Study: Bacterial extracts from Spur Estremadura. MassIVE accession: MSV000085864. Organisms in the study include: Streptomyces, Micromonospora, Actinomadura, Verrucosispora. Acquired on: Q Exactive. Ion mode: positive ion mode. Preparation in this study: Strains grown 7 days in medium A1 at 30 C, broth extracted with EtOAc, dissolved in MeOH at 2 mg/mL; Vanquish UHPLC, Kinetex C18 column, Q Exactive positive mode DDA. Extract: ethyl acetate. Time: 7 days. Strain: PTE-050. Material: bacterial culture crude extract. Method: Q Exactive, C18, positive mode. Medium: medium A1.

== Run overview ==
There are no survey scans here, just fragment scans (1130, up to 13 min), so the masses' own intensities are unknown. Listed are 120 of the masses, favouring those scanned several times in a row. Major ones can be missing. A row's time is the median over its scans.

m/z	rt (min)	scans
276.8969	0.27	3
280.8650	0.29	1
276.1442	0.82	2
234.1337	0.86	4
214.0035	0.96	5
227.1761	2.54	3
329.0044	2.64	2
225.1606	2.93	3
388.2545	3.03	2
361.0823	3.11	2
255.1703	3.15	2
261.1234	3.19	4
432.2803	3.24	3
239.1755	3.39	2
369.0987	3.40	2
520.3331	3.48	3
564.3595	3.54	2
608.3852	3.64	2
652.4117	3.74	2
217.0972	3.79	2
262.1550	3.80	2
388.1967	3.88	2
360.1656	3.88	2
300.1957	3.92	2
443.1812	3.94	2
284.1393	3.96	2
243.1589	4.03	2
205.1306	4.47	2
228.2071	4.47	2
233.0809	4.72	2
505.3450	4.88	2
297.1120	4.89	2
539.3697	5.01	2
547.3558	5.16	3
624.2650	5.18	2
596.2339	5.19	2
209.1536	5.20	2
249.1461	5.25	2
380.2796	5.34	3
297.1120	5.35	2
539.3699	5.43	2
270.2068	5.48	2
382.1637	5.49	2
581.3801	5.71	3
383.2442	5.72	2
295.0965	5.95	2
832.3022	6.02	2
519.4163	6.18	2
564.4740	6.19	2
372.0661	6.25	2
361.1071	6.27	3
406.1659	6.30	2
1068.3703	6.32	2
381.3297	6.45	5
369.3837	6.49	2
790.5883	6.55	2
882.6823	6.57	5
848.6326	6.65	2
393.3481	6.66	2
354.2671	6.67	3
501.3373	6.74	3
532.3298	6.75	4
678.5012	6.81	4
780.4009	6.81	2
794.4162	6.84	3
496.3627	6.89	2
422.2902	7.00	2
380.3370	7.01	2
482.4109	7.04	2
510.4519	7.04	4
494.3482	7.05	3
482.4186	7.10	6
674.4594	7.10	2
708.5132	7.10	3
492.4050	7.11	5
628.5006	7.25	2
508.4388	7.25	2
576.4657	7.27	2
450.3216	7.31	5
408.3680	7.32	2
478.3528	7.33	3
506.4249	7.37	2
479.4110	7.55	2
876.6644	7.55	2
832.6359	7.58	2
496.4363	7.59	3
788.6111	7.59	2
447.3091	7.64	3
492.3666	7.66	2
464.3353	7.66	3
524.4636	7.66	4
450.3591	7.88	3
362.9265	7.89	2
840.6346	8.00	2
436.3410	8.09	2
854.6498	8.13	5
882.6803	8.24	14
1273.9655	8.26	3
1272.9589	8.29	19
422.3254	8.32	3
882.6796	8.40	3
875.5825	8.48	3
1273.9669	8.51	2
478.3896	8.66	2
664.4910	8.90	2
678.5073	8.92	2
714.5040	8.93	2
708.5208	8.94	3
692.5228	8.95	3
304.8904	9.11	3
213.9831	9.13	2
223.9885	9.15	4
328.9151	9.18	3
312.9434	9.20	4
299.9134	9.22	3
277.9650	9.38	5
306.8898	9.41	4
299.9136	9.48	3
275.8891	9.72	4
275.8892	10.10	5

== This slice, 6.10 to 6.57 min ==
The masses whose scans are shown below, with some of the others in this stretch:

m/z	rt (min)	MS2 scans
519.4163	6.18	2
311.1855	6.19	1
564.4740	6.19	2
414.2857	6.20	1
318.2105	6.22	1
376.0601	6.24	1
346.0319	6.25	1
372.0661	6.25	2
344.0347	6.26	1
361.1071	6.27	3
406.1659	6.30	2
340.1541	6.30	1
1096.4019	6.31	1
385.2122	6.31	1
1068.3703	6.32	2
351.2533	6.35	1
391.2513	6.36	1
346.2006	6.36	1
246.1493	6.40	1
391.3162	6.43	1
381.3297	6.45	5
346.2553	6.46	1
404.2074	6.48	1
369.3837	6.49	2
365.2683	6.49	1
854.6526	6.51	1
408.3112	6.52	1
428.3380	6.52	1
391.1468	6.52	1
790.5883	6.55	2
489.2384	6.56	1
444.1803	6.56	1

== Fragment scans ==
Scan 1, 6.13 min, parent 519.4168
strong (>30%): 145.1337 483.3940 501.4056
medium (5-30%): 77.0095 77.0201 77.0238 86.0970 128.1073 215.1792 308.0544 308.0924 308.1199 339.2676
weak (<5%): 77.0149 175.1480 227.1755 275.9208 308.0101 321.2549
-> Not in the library, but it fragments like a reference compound (CC(CCC(=O)N1CCNCC1)C1CCC2C3C(O)CC4CC(O)CCC4(C)C3CCC12C) offset by +58.0419 = +C3H6O. (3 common, 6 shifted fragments) Ion C31H55N2O4+, neutral C31H54N2O4. The formula is firmer than the structure.
Peak formulas, by exact mass:
  128.1073 C7H14NO+
  145.1337 C7H17N2O+
  175.1480 C13H19+
  215.1792 C16H23+
  227.1755 C12H23N2O2+
  321.2549 C19H33N2O2+
  483.3940 C31H51N2O2+ (loss of 2 H2O)
  501.4056 C31H53N2O3+ (loss of H2O)

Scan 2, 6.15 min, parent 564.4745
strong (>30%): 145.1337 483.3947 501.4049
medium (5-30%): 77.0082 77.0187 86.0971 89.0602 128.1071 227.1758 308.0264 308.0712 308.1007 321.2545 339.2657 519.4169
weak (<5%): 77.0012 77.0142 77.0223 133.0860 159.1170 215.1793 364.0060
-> Ion C33H62N3O4+, likely [M+NH4]+ of C33H58N2O4; structure open. (p = 0.90).
Peak formulas, by exact mass:
  77.0142 C4HN2+
  86.0971 C5H12N+
  128.1071 C7H14NO+
  145.1337 C7H17N2O+
  215.1793 C16H23+
  227.1758 C12H23N2O2+
  321.2545 C19H33N2O2+
  339.2657 C19H35N2O3+
  483.3947 C31H51N2O2+
  501.4049 C31H53N2O3+
  519.4169 C31H55N2O4+ (loss of C2H7N)
Chance of each structure for C33H58N2O4 [M+NH4]+:
  0.15 CCCC(=O)NCCCCCNC(=O)CCC(C)C1CCC2C3CCC4CC(O)CCC4(C)C3CC(O)C12C (in silico)
  0.85 none of these

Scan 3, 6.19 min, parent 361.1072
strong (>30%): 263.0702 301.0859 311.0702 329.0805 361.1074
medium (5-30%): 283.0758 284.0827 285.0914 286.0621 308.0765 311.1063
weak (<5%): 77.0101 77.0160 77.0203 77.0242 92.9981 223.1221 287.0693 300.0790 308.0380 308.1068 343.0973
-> The ion is C22H17O5+. (p = 1.00).
Peak formulas, by exact mass:
  263.0702 C17H11O3+ (loss of C5H6O2)
  283.0758 C20H11O2+ (loss of C2H6O3)
  284.0827 C20H12O2+•
  285.0914 C20H13O2+ (loss of C2H4O3)
  286.0621 C19H10O3+•
  301.0859 C20H13O3+ (loss of C2H4O2)
  311.0702 C21H11O3+
  329.0805 C21H13O4+ (loss of CH4O)
  343.0973 C22H15O4+ (loss of H2O)
  361.1074 precursor

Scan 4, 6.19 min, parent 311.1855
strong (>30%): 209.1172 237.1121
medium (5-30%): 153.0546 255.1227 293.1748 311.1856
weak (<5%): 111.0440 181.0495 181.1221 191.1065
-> Ion C17H27O5+, likely [M+H]+ of C17H26O5; structure open. (p = 0.83).
Peak formulas, by exact mass:
  153.0546 C8H9O3+
  209.1172 C12H17O3+
  237.1121 C13H17O4+ (loss of C4H10O)
  255.1227 C13H19O5+ (loss of C4H8)
  293.1748 C17H25O4+ (loss of H2O)
  311.1856 precursor

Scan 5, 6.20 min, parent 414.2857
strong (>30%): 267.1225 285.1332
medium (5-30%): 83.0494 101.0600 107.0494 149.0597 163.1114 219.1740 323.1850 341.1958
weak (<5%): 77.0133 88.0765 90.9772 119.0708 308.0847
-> The ion is C22H40NO6+. Some main peaks are unassigned, so the spectrum may be mixed.

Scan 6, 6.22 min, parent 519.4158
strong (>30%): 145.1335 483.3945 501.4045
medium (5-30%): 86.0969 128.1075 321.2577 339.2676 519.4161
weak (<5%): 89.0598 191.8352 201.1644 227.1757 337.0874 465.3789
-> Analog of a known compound (CC(CCC(=O)N1CCNCC1)C1CCC2C3CCC4CC(O)CCC4(C)C3CC(O)C12C); mass difference +58.0419, +C3H6O. (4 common, 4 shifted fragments) So [M+H]+ of C31H54N2O4. The scaffold is a hypothesis.
Peak formulas, by exact mass:
  145.1335 C7H17N2O+
  201.1644 C15H21+
  227.1757 C12H23N2O2+
  483.3945 C31H51N2O2+ (loss of 2 H2O)
  501.4045 C31H53N2O3+ (loss of H2O)
  519.4161 precursor

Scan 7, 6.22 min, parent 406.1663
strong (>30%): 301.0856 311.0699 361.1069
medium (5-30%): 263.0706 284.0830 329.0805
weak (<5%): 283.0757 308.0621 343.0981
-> Tentative formulas, best first: C24H24NO5+, score 0.20.

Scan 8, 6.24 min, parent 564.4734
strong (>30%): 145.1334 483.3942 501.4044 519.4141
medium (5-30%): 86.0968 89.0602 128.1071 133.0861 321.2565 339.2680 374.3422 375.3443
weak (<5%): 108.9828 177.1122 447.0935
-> Ion C33H62N3O4+, likely [M+NH4]+ of C33H58N2O4; structure open. (p = 0.91).
Peak formulas, by exact mass:
  86.0968 C5H12N+
  128.1071 C7H14NO+
  145.1334 C7H17N2O+
  374.3422 C25H44NO+
  483.3942 C31H51N2O2+
  501.4044 C31H53N2O3+
Chance of each structure for C33H58N2O4 [M+NH4]+:
  0.15 CCCC(=O)NCCCCCNC(=O)CCC(C)C1CCC2C3CCC4CC(O)CCC4(C)C3CC(O)C12C (in silico)
  0.85 none of these

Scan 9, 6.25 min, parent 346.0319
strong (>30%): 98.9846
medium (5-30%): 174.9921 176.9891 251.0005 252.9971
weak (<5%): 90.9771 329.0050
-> Best ion formula, uncertain: C9H22Cl3NO4P+. What was isolated is the M+2 isotope of that ion.

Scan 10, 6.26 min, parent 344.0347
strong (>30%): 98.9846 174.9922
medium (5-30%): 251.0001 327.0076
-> Ion C9H22Cl3NO4P+, likely [M+NH4]+ of C9H18Cl3O4P; structure open.

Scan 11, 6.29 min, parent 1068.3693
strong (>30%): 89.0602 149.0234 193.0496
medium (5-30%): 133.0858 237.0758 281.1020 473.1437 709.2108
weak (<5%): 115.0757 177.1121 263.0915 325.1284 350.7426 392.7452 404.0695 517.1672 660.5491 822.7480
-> Ion C52H62NO23+, likely [M+NH4]+ of C52H58O23; structure open. (p = 0.74).
Peak formulas, by exact mass:
  89.0602 C4H9O2+
  133.0858 C6H13O3+
  149.0234 C8H5O3+
  193.0496 C10H9O4+
  237.0758 C12H13O5+
  281.1020 C14H17O6+
  325.1284 C16H21O7+
  473.1437 C24H25O10+
Chance of each structure for C52H58O23 [M+NH4]+:
  0.14 Cochphthester G, O=C(OCCOCCO)c1ccccc1C(=O)OCCOCCOC(=O)c1ccccc1C(=O)OCCOCCOC(=O)c1ccccc1C(=O)OCCOCCOC(=O)c1ccccc1C(=O)OCCOCCO
  0.04 O=C(OCCO)c1ccccc1C(=O)OCCOCCOC(=O)c1ccccc1C(=O)OCCOCCOC(=O)c1ccccc1C(=O)OCCOCCOC(=O)c1ccccc1C(=O)OCCOCCOCCO (in silico)
  0.82 none of these

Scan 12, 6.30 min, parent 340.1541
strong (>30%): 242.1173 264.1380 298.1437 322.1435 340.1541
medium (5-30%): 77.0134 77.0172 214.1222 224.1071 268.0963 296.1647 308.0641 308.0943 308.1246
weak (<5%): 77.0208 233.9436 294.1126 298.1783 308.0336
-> The ion is C20H22NO4+. (p = 0.91).
Peak formulas, by exact mass:
  214.1222 C14H16NO+
  224.1071 C15H14NO+
  242.1173 C15H16NO2+ (loss of C5H6O2)
  264.1380 C18H18NO+ (loss of C2H4O3)
  268.0963 C16H14NO3+ (loss of C4H8O)
  294.1126 C18H16NO3+ (loss of C2H6O)
  296.1647 C19H22NO2+ (loss of CO2)
  298.1437 C18H20NO3+ (loss of C2H2O)
  322.1435 C20H20NO3+ (loss of H2O)
  340.1541 precursor

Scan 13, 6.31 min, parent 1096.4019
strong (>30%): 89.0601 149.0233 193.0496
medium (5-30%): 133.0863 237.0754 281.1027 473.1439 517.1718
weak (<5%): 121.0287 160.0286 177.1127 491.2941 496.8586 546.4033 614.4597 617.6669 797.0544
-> By mass alone: 133.0863 C6H13O3+, 89.0601 C4H9O2+. Commonly read as 89.0601 (polyethylene glycol unit), though other structures fit.

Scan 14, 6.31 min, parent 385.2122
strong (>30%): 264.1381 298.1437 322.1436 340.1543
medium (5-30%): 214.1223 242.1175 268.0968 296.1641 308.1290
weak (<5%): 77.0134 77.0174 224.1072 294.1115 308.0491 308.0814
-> The ion is C22H29N2O4+. (p = 0.97).
Peak formulas, by exact mass:
  214.1223 C14H16NO+
  242.1175 C15H16NO2+
  264.1381 C18H18NO+
  268.0968 C16H14NO3+
  296.1641 C19H22NO2+ (loss of C3H7NO2)
  298.1437 C18H20NO3+ (loss of C4H9NO)
  308.1290 C19H18NO3+
  322.1436 C20H20NO3+
  340.1543 C20H22NO4+ (loss of C2H7N)

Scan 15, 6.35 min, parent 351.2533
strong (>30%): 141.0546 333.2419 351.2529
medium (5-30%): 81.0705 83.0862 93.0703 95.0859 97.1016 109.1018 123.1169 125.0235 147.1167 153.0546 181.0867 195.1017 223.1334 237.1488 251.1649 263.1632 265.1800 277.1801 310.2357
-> Ion C21H35O4+, likely [M+H]+ of C21H34O4; structure open. (p = 0.84).
Peak formulas, by exact mass:
  81.0705 C6H9+
  83.0862 C6H11+
  93.0703 C7H9+
  95.0859 C7H11+
  97.1016 C7H13+
  109.1018 C8H13+
  123.1169 C9H15+
  125.0235 C6H5O3+
  141.0546 C7H9O3+
  147.1167 C11H15+
  153.0546 C8H9O3+
  181.0867 C10H13O3+
  195.1017 C11H15O3+
  223.1334 C13H19O3+
  237.1488 C14H21O3+
  251.1649 C15H23O3+
  265.1800 C16H25O3+ (loss of C5H10O)
  277.1801 C17H25O3+ (loss of C4H10O)
  333.2419 C21H33O3+ (loss of H2O)
  351.2529 precursor

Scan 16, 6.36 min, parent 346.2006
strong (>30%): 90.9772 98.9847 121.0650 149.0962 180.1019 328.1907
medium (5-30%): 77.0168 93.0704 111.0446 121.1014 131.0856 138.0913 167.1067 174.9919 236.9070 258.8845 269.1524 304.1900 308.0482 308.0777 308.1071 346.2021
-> The ion is C20H28NO4+. (p = 0.94).
Peak formulas, by exact mass:
  93.0704 C7H9+
  111.0446 C6H7O2+
  121.0650 C8H9O+
  121.1014 C9H13+
  131.0856 C10H11+
  138.0913 C8H12NO+
  149.0962 C10H13O+
  167.1067 C10H15O2+
  180.1019 C10H14NO2+
  328.1907 C20H26NO3+ (loss of H2O)
  346.2021 precursor

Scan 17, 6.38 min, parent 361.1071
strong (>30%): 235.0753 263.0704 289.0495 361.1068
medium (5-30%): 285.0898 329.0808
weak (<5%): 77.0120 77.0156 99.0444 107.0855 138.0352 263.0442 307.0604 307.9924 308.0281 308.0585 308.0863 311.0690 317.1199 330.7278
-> The ion is C22H17O5+. A better scan would help confirm this. (p = 0.97).
Peak formulas, by exact mass:
  99.0444 C5H7O2+
  235.0753 C16H11O2+
  263.0704 C17H11O3+ (loss of C5H6O2)
  329.0808 C21H13O4+ (loss of CH4O)
  361.1068 precursor

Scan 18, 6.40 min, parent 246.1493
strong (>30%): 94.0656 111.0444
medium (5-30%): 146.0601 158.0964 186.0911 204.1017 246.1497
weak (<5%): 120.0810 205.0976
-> Ion C15H20NO2+, likely [M+H]+ of C15H19NO2; structure open. (p = 0.82).
Peak formulas, by exact mass:
  94.0656 C6H8N+
  111.0444 C6H7O2+
  146.0601 C9H8NO+
  158.0964 C11H12N+ (loss of C4H8O2)
  186.0911 C12H12NO+ (loss of C3H8O)
  204.1017 C12H14NO2+ (loss of C3H6)
  246.1497 precursor

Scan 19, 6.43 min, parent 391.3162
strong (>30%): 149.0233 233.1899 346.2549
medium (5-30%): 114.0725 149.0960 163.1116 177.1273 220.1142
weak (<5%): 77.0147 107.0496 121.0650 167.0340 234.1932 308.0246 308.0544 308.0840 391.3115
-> By mass alone: 163.1116 C11H15O+, 149.0960 C10H13O+.

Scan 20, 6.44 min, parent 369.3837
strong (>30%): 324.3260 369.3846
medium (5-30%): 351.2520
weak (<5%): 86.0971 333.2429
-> Likely Stearamidopropyl dimethylamine, CCCCCCCCCCCCCCCCCC(=O)NCCCN(C)C or a close isomer (C23H48N2O, [M+H]+). (p = 0.80).
Peak formulas, by exact mass:
  324.3260 C21H42NO+ (loss of C2H7N)
  369.3846 precursor

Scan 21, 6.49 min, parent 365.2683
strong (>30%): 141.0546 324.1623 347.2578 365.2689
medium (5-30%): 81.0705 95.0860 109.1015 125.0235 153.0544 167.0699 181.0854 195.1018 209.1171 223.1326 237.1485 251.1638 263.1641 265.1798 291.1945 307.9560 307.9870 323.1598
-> Ion C22H37O4+, likely [M+H]+ of C22H36O4; structure open. (p = 0.84).
Peak formulas, by exact mass:
  81.0705 C6H9+
  95.0860 C7H11+
  109.1015 C8H13+
  125.0235 C6H5O3+
  141.0546 C7H9O3+
  153.0544 C8H9O3+
  167.0699 C9H11O3+
  181.0854 C10H13O3+
  195.1018 C11H15O3+
  209.1171 C12H17O3+
  223.1326 C13H19O3+
  237.1485 C14H21O3+
  251.1638 C15H23O3+
  263.1641 C16H23O3+
  265.1798 C16H25O3+
  347.2578 C22H35O3+ (loss of H2O)
  365.2689 precursor

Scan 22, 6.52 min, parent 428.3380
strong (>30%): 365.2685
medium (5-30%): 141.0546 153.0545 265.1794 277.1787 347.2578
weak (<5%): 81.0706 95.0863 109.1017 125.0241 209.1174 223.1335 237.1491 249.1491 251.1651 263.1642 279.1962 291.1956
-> Tentative formulas, best first: C24H46NO5+, score 0.73. If C24H46NO5+: fragments: 365.2685 C22H37O4+, 347.2578 C22H35O3+, 223.1335 C13H19O3+, 153.0545 C8H9O3+, 141.0546 C7H9O3+, 81.0706 C6H9+.

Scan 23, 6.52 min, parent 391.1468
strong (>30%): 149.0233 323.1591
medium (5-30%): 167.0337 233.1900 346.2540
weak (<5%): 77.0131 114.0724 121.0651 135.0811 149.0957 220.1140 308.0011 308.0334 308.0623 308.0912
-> Best ion formula, uncertain: C15H19N8O5+. (p = 0.81).
Peak formulas, by exact mass:
  149.0233 C8H5O3+
  167.0337 C8H7O4+

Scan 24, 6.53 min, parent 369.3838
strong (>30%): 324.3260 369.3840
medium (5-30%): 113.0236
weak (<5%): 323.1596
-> Ion C23H49N2O+, likely [M+H]+ of C23H48N2O; structure open. (p = 0.94).
Peak formulas, by exact mass:
  324.3260 C21H42NO+ (loss of C2H7N)
  369.3840 precursor
Chance of each structure for C23H48N2O [M+H]+:
  0.49 Stearamidopropyl dimethylamine, CCCCCCCCCCCCCCCCCC(=O)NCCCN(C)C
  0.27 N-[3-(dimethylamino)propyl]-16-methylheptadecanamide, CC(C)CCCCCCCCCCCCCCC(=O)NCCCN(C)C
  0.04 N-[1-(dimethylamino)propan-2-yl]octadecanamide, CCCCCCCCCCCCCCCCCC(=O)NC(C)CN(C)C
  0.20 none of these

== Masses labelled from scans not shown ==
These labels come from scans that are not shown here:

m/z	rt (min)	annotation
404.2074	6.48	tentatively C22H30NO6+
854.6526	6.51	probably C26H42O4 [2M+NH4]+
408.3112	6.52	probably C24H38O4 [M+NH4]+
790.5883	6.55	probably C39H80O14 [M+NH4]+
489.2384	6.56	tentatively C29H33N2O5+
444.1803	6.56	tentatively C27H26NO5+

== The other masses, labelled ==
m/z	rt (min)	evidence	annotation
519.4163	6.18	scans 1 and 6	probably C31H54N2O4 [M+H]+
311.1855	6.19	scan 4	probably C17H26O5 [M+H]+
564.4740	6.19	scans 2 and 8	probably C33H58N2O4 [M+NH4]+
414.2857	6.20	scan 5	probably C22H40NO6+ (the spectrum may be mixed)
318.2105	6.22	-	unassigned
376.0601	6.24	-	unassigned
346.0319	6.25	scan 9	perhaps an isotope peak of C9H22Cl3NO4P+
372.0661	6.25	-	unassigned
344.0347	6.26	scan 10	probably C9H18Cl3O4P [M+NH4]+
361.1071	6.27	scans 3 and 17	C22H17O5+
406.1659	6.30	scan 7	unassigned
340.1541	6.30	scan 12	C20H22NO4+
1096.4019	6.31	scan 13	unassigned
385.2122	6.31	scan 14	C22H29N2O4+
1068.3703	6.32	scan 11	probably C52H58O23 [M+NH4]+
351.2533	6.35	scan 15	probably C21H34O4 [M+H]+
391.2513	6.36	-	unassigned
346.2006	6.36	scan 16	C20H28NO4+
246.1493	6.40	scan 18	probably C15H19NO2 [M+H]+
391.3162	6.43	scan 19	unassigned
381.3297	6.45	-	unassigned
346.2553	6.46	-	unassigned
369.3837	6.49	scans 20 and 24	likely Stearamidopropyl dimethylamine or an isomer, C23H48N2O [M+H]+, usually a lab contaminant
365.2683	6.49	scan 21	probably C22H36O4 [M+H]+
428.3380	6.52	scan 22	unassigned
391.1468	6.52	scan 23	tentatively C15H19N8O5+